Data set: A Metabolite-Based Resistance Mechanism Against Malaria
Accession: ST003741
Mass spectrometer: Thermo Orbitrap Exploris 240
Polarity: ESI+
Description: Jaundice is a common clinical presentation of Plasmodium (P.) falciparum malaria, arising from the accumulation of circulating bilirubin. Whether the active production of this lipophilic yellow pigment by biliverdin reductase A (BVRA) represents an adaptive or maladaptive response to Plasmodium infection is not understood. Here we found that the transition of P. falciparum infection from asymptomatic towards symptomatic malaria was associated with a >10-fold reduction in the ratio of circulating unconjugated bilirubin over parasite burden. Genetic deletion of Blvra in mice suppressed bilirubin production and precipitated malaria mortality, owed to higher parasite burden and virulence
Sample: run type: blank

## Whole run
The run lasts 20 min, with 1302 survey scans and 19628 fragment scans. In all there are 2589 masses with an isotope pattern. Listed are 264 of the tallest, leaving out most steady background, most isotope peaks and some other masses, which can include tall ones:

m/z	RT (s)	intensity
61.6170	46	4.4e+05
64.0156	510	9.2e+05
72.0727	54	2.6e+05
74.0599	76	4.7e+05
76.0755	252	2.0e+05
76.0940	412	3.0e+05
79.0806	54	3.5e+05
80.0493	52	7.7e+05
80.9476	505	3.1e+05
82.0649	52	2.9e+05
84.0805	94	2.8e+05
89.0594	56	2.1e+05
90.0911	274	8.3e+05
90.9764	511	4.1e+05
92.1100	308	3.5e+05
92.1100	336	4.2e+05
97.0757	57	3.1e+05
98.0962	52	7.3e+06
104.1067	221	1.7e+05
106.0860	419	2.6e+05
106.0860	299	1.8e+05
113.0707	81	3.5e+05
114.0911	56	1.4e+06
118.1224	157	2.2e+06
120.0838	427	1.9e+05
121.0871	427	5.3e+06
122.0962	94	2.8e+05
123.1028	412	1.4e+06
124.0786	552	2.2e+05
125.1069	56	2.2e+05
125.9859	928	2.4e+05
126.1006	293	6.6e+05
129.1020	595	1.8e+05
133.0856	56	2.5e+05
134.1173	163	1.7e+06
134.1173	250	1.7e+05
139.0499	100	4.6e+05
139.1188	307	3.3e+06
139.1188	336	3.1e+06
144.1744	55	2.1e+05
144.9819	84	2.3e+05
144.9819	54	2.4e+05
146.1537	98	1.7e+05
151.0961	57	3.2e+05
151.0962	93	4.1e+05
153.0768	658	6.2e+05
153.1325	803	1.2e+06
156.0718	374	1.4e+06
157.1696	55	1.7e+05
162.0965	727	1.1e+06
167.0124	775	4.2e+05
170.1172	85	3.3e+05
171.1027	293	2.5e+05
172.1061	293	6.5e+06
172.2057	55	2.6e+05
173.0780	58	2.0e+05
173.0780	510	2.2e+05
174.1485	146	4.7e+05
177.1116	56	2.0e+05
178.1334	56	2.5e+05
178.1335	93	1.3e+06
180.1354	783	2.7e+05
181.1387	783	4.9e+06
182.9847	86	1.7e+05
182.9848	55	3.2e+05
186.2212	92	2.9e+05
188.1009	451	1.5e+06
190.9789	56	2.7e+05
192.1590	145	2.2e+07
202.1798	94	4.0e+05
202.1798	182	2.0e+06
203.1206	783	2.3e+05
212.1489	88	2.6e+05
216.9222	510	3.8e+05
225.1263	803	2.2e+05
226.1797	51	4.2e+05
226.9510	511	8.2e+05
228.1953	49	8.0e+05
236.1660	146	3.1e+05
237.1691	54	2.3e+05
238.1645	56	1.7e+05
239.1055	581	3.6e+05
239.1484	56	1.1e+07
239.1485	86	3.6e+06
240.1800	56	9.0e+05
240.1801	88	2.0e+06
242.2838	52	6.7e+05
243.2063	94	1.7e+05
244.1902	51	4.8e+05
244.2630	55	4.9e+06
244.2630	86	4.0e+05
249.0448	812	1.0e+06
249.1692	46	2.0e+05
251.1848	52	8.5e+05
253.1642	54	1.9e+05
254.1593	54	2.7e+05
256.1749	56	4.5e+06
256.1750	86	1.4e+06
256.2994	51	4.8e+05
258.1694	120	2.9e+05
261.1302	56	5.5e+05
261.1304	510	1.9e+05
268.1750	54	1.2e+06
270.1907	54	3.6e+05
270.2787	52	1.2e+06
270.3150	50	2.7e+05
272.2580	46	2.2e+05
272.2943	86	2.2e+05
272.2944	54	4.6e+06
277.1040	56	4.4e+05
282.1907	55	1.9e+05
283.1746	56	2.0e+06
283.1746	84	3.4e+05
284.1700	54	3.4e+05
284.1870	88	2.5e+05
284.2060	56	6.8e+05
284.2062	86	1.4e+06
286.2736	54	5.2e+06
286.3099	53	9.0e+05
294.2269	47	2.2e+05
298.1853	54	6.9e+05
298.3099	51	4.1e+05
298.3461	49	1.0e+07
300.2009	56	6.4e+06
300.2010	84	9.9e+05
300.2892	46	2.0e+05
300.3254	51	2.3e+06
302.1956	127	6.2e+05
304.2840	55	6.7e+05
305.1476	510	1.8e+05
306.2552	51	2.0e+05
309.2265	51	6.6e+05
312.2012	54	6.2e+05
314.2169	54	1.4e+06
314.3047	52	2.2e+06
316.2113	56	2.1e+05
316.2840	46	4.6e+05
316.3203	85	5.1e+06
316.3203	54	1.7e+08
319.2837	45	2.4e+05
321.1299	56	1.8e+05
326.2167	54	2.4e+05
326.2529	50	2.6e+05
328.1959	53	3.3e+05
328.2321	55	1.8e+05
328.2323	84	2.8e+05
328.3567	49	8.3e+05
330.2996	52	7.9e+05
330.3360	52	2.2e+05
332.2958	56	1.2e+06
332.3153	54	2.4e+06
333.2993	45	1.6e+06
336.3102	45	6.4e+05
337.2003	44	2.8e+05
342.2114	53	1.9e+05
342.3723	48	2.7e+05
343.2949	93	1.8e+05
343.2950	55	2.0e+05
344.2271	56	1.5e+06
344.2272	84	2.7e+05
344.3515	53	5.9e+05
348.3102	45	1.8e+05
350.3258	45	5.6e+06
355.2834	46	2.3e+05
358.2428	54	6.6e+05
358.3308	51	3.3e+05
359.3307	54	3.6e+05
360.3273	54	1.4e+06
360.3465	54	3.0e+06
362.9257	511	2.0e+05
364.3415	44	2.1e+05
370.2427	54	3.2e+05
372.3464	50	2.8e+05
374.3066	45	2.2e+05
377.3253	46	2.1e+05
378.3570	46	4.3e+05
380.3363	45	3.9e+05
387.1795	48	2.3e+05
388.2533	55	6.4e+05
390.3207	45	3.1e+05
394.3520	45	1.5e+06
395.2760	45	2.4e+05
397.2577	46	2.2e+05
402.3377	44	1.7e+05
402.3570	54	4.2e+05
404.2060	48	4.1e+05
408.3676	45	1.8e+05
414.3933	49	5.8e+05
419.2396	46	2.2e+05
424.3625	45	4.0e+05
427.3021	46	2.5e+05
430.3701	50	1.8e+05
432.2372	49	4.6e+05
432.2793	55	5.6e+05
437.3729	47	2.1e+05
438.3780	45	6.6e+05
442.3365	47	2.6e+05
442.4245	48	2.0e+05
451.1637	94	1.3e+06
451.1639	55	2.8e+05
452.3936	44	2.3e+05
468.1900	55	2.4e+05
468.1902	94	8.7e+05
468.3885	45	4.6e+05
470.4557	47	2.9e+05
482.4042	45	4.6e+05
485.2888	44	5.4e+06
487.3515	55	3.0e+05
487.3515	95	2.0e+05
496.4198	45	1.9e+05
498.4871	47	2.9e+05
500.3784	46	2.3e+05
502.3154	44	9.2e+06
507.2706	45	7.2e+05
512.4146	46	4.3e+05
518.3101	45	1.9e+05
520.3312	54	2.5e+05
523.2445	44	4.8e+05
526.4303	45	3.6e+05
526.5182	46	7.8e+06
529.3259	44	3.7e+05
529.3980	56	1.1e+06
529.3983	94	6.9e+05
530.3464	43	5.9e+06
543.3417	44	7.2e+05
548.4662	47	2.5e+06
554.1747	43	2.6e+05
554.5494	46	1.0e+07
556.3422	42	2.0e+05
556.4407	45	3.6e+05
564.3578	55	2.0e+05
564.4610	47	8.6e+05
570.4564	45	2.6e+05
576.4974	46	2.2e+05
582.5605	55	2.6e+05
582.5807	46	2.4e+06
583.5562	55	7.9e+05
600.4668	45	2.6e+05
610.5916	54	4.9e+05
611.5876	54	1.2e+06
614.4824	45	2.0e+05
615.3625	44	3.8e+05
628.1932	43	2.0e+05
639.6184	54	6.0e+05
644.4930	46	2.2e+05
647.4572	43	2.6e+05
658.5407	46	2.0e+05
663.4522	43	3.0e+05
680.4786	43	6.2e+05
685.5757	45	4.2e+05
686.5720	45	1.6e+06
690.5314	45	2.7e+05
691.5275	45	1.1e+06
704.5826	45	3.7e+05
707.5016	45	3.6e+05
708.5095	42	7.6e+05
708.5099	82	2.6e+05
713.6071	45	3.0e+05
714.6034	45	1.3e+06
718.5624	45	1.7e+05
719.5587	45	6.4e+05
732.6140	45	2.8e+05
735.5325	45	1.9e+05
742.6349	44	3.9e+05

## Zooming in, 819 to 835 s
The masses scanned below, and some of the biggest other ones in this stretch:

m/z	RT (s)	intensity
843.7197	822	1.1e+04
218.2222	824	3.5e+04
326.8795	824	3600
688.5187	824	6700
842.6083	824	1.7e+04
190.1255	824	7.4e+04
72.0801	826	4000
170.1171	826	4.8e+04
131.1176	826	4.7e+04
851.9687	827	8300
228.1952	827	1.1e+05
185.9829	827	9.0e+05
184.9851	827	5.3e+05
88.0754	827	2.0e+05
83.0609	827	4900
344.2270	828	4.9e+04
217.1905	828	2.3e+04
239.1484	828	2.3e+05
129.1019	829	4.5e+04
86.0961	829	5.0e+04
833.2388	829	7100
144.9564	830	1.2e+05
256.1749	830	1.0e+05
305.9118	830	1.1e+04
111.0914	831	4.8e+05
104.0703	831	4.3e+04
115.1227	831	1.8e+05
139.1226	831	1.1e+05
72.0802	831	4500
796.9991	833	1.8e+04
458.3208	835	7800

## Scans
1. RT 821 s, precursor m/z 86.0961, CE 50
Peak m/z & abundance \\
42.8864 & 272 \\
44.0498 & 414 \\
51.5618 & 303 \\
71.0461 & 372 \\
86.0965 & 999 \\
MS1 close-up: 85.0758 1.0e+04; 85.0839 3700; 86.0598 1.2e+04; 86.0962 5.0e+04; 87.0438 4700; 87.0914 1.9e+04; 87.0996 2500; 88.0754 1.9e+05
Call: Composition C5H12N+; not identified further.

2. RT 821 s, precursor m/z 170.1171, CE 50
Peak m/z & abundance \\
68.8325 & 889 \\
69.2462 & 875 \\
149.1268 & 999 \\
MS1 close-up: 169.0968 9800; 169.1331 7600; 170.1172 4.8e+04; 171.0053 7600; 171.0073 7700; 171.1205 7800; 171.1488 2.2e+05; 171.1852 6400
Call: Best ion formula, uncertain: C9H16NO2+. A better scan would help confirm this. Some main peaks are unassigned, so the spectrum may be mixed.

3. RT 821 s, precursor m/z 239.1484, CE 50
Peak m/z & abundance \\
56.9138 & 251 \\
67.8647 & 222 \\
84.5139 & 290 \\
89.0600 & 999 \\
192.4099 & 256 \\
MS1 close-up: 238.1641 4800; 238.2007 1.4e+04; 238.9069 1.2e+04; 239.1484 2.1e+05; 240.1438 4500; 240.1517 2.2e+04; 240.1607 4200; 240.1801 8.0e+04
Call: Composition C10H23O6+; not identified further. A better scan would help confirm this. Some main peaks are unassigned, so the spectrum may be mixed.

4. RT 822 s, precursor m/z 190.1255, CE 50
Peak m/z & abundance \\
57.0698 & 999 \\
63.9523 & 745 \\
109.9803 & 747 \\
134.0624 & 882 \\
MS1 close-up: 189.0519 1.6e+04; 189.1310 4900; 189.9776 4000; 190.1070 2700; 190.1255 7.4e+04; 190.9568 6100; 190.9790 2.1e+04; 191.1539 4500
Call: Best ion formula, uncertain: C9H20NOS+. Confidence 0.64.
Peaks:
- 57.0698 C4H9+
- 134.0624 C5H12NOS+ (loss of C4H8)

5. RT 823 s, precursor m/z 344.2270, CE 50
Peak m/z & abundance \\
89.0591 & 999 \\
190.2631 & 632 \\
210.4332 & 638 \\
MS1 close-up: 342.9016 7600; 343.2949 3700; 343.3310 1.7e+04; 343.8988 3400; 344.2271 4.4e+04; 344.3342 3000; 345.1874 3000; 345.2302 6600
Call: Best ion formula, uncertain: C14H34NO8+. A better scan would help confirm this. Some main peaks are unassigned, so the spectrum may be mixed.

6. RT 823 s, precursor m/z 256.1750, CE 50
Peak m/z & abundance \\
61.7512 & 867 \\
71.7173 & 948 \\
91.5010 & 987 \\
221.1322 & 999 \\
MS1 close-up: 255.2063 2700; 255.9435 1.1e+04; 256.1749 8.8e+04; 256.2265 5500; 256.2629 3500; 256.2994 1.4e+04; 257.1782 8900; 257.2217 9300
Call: Composition C10H26NO6+; not identified further. This ion alone may not settle the call. Some main peaks are unassigned, so the spectrum may be mixed.

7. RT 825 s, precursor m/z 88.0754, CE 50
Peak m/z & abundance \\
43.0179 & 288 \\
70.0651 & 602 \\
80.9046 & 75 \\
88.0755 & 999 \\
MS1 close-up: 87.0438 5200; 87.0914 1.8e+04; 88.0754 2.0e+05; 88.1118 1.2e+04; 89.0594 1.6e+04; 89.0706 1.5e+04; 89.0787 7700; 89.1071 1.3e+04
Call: Likely formula C4H9NO ([M+H]+, ion C4H10NO+). Confidence 0.75.
Possible structures for C4H9NO [M+H]+ (probability):
- 2-(1-Aziridinyl)ethanol, OCCN1CC1, p=9%
- 3-aminobut-3-en-2-ol, C=C(N)C(C)O, p=4%
- other, p=87%
Peaks:
- 43.0179 C2H3O+ (loss of C2H7N)
- 70.0651 C4H8N+ (loss of H2O)
- 88.0755 precursor

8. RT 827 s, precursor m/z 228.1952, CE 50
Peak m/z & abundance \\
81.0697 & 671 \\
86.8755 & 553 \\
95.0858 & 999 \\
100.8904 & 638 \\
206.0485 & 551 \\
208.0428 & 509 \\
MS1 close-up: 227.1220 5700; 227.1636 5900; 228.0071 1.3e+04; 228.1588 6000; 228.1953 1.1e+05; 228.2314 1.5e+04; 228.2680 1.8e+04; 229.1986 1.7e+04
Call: Composition C13H26NO2+; not identified further.

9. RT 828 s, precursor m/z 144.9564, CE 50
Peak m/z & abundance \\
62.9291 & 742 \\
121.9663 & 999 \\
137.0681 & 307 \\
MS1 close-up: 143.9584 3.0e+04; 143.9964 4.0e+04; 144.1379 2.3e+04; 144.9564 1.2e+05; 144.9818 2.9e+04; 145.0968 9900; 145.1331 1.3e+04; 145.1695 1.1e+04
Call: Likely inorganic or metal-containing ion. A better scan would help confirm this. Confidence 0.78.

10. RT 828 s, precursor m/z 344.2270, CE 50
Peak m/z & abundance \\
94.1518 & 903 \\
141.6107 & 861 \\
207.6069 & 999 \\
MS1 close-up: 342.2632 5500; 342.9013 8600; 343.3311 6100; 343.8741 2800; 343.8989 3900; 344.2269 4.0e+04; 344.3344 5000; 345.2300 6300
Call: Best ion formula, uncertain: C14H34NO8+. A better scan would help confirm this. Some main peaks are unassigned, so the spectrum may be mixed.

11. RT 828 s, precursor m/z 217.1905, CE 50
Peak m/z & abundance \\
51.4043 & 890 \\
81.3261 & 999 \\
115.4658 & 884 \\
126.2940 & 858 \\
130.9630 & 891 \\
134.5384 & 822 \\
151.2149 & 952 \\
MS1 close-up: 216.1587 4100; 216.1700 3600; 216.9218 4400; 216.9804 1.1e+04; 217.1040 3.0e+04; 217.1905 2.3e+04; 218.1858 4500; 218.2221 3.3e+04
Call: Best ion formula, uncertain: C11H25N2O2+. This ion alone may not settle the call. Some main peaks are unassigned, so the spectrum may be mixed. The spectrum may be mixed.

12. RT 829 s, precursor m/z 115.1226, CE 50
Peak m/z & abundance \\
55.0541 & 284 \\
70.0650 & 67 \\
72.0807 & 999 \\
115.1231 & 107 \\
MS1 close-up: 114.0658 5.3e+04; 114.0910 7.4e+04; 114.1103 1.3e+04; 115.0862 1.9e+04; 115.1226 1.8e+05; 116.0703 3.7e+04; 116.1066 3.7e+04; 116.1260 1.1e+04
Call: Likely formula C6H14N2 ([M+H]+, ion C6H15N2+). Confidence 0.74.
Possible structures for C6H14N2 [M+H]+ (probability):
- 2,4,5-trimethylimidazolidine, CC1NC(C)C(C)N1, p=5%
- 2-methyl-1,3-diazepane, CC1NCCCCN1, p=4%
- N'-ethenylbutane-1,4-diamine, C=CNCCCCN, p=4%
- 2-(aziridin-1-yl)-2-methylpropan-1-amine, CC(C)(CN)N1CC1, p=3%
- other, p=84%
Peaks:
- 55.0541 C4H7+ (loss of C2H8N2)
- 70.0650 C4H8N+ (loss of C2H7N)
- 72.0807 C4H10N+ (loss of C2H5N)
- 115.1231 precursor

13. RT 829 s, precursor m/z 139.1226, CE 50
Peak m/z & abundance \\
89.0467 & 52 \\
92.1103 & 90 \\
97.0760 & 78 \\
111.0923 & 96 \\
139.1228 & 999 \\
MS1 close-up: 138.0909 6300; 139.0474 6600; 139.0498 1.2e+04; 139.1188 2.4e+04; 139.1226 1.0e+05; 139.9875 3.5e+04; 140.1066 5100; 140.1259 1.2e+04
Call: Composition C8H15N2+; not identified further. A better scan would help confirm this. Confidence 0.97.
Peaks:
- 97.0760 C5H9N2+ (loss of C3H6)
- 111.0923 C6H11N2+ (loss of C2H4)
- 139.1228 precursor

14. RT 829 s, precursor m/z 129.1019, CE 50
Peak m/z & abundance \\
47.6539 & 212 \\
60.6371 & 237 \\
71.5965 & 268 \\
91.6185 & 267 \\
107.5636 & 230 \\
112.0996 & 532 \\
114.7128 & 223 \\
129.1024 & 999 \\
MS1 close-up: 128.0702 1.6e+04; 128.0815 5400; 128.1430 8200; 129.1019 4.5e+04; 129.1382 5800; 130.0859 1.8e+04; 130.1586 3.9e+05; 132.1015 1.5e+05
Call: Composition C6H13N2O+; not identified further. A better scan would help confirm this.

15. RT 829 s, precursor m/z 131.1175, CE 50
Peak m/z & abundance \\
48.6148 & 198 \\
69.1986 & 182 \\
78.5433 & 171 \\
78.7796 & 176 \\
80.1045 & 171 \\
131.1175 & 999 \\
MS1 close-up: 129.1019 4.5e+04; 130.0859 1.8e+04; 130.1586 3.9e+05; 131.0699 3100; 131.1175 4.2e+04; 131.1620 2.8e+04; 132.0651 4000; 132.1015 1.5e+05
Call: Composition C6H15N2O+; not identified further. A better scan would help confirm this.

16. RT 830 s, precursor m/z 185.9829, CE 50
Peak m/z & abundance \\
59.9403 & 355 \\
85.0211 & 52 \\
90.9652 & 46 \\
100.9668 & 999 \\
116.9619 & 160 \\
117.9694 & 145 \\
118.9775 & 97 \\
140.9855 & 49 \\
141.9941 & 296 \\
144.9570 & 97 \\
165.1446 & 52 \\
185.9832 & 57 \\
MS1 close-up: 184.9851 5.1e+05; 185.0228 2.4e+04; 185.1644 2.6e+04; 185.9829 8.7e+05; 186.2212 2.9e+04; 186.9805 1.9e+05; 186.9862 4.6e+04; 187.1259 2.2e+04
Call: Likely inorganic or metal-containing ion. Confidence 0.80.

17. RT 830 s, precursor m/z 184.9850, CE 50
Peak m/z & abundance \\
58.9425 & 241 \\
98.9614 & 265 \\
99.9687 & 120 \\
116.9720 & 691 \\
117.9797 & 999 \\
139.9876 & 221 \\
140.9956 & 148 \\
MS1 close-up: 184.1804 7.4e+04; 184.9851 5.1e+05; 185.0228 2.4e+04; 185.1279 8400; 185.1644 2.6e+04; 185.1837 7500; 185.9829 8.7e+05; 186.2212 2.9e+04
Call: Likely inorganic or metal-containing ion. Confidence 0.80.

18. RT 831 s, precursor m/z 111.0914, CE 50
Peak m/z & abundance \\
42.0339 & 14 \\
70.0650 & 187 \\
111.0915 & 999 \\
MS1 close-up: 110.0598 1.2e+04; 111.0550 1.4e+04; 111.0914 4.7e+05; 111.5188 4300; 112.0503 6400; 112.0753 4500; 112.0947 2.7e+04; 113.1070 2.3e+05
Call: Composition C6H11N2+; not identified further. A better scan would help confirm this. Confidence 0.97.
Peaks:
- 42.0339 C2H4N+ (loss of C4H7N)
- 70.0650 C4H8N+ (loss of C2H3N)
- 111.0915 precursor

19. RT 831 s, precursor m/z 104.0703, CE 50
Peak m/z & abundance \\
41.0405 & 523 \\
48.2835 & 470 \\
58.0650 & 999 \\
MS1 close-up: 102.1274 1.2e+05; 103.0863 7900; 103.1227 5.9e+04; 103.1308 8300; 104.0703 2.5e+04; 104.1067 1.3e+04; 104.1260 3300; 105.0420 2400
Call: Composition C4H10NO2+; not identified further. A better scan would help confirm this. Confidence 0.98.
Peaks:
- 58.0650 C3H8N+ (loss of CH2O2)

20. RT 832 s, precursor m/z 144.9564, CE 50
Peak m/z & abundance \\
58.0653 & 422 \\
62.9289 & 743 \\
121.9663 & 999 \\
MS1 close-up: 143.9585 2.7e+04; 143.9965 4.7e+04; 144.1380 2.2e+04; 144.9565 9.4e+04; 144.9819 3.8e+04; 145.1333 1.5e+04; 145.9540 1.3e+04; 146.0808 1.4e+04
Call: Likely inorganic or metal-containing ion. Confidence 0.80.

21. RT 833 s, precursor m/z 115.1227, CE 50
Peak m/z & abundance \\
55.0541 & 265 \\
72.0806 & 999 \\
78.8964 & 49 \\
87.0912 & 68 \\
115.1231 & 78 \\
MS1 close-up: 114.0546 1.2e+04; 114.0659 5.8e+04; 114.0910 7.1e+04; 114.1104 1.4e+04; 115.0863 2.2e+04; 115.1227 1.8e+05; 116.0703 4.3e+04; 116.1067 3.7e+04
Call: Likely formula C6H14N2 ([M+H]+, ion C6H15N2+). Confidence 0.74.
Possible structures for C6H14N2 [M+H]+ (probability):
- 2,4,5-trimethylimidazolidine, CC1NC(C)C(C)N1, p=5%
- 2-methyl-1,3-diazepane, CC1NCCCCN1, p=4%
- N'-ethenylbutane-1,4-diamine, C=CNCCCCN, p=4%
- 2-(aziridin-1-yl)-2-methylpropan-1-amine, CC(C)(CN)N1CC1, p=3%
- other, p=84%
Peaks:
- 55.0541 C4H7+ (loss of C2H8N2)
- 72.0806 C4H10N+ (loss of C2H5N)
- 87.0912 C4H11N2+ (loss of C2H4)
- 115.1231 precursor

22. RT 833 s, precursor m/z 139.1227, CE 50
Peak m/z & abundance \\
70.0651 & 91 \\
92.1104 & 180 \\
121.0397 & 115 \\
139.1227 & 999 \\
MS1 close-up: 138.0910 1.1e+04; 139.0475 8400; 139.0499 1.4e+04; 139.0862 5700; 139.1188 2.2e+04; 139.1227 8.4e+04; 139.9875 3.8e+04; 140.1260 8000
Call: Best ion formula, uncertain: C8H15N2+.

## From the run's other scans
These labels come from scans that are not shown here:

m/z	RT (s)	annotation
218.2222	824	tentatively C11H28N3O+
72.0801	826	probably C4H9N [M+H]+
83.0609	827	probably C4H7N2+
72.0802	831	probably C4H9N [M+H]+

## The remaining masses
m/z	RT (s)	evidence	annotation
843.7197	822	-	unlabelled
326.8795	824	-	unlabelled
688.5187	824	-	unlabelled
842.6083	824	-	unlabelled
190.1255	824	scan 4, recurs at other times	tentatively C9H20NOS+ (perhaps background, or a peak's tail)
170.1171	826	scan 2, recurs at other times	tentatively C9H16NO2+ (the spectrum may be mixed) (perhaps background, or a peak's tail)
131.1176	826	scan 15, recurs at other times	probably C6H15N2O+ (perhaps background, or a peak's tail)
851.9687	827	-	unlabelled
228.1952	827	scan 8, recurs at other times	probably C13H26NO2+ (perhaps background, or a peak's tail)
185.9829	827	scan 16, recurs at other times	probably an inorganic or metal-containing ion (perhaps background, or a peak's tail)
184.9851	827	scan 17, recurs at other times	probably an inorganic or metal-containing ion (perhaps background, or a peak's tail)
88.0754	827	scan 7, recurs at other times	probably C4H9NO [M+H]+ (perhaps background, or a peak's tail)
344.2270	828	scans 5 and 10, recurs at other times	tentatively C14H34NO8+ (the spectrum may be mixed) (perhaps background, or a peak's tail)
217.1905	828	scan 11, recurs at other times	tentatively C11H25N2O2+ (the spectrum may be mixed) (perhaps background, or a peak's tail)
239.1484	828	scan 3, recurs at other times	probably C10H23O6+ (the spectrum may be mixed) (perhaps background, or a peak's tail)
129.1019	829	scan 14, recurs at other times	probably C6H13N2O+ (perhaps background, or a peak's tail)
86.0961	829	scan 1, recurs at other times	probably C5H12N+ (perhaps background, or a peak's tail)
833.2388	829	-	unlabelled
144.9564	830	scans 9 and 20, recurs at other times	probably an inorganic or metal-containing ion (perhaps background, or a peak's tail)
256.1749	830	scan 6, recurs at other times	probably C10H26NO6+ (the spectrum may be mixed) (perhaps background, or a peak's tail)
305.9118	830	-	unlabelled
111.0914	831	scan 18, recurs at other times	probably C6H11N2+ (perhaps background, or a peak's tail)
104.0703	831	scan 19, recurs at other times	probably C4H10NO2+ (perhaps background, or a peak's tail)
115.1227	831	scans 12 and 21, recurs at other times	probably C6H14N2 [M+H]+ (perhaps background, or a peak's tail)
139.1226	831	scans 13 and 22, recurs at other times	probably C8H15N2+ (perhaps background, or a peak's tail)
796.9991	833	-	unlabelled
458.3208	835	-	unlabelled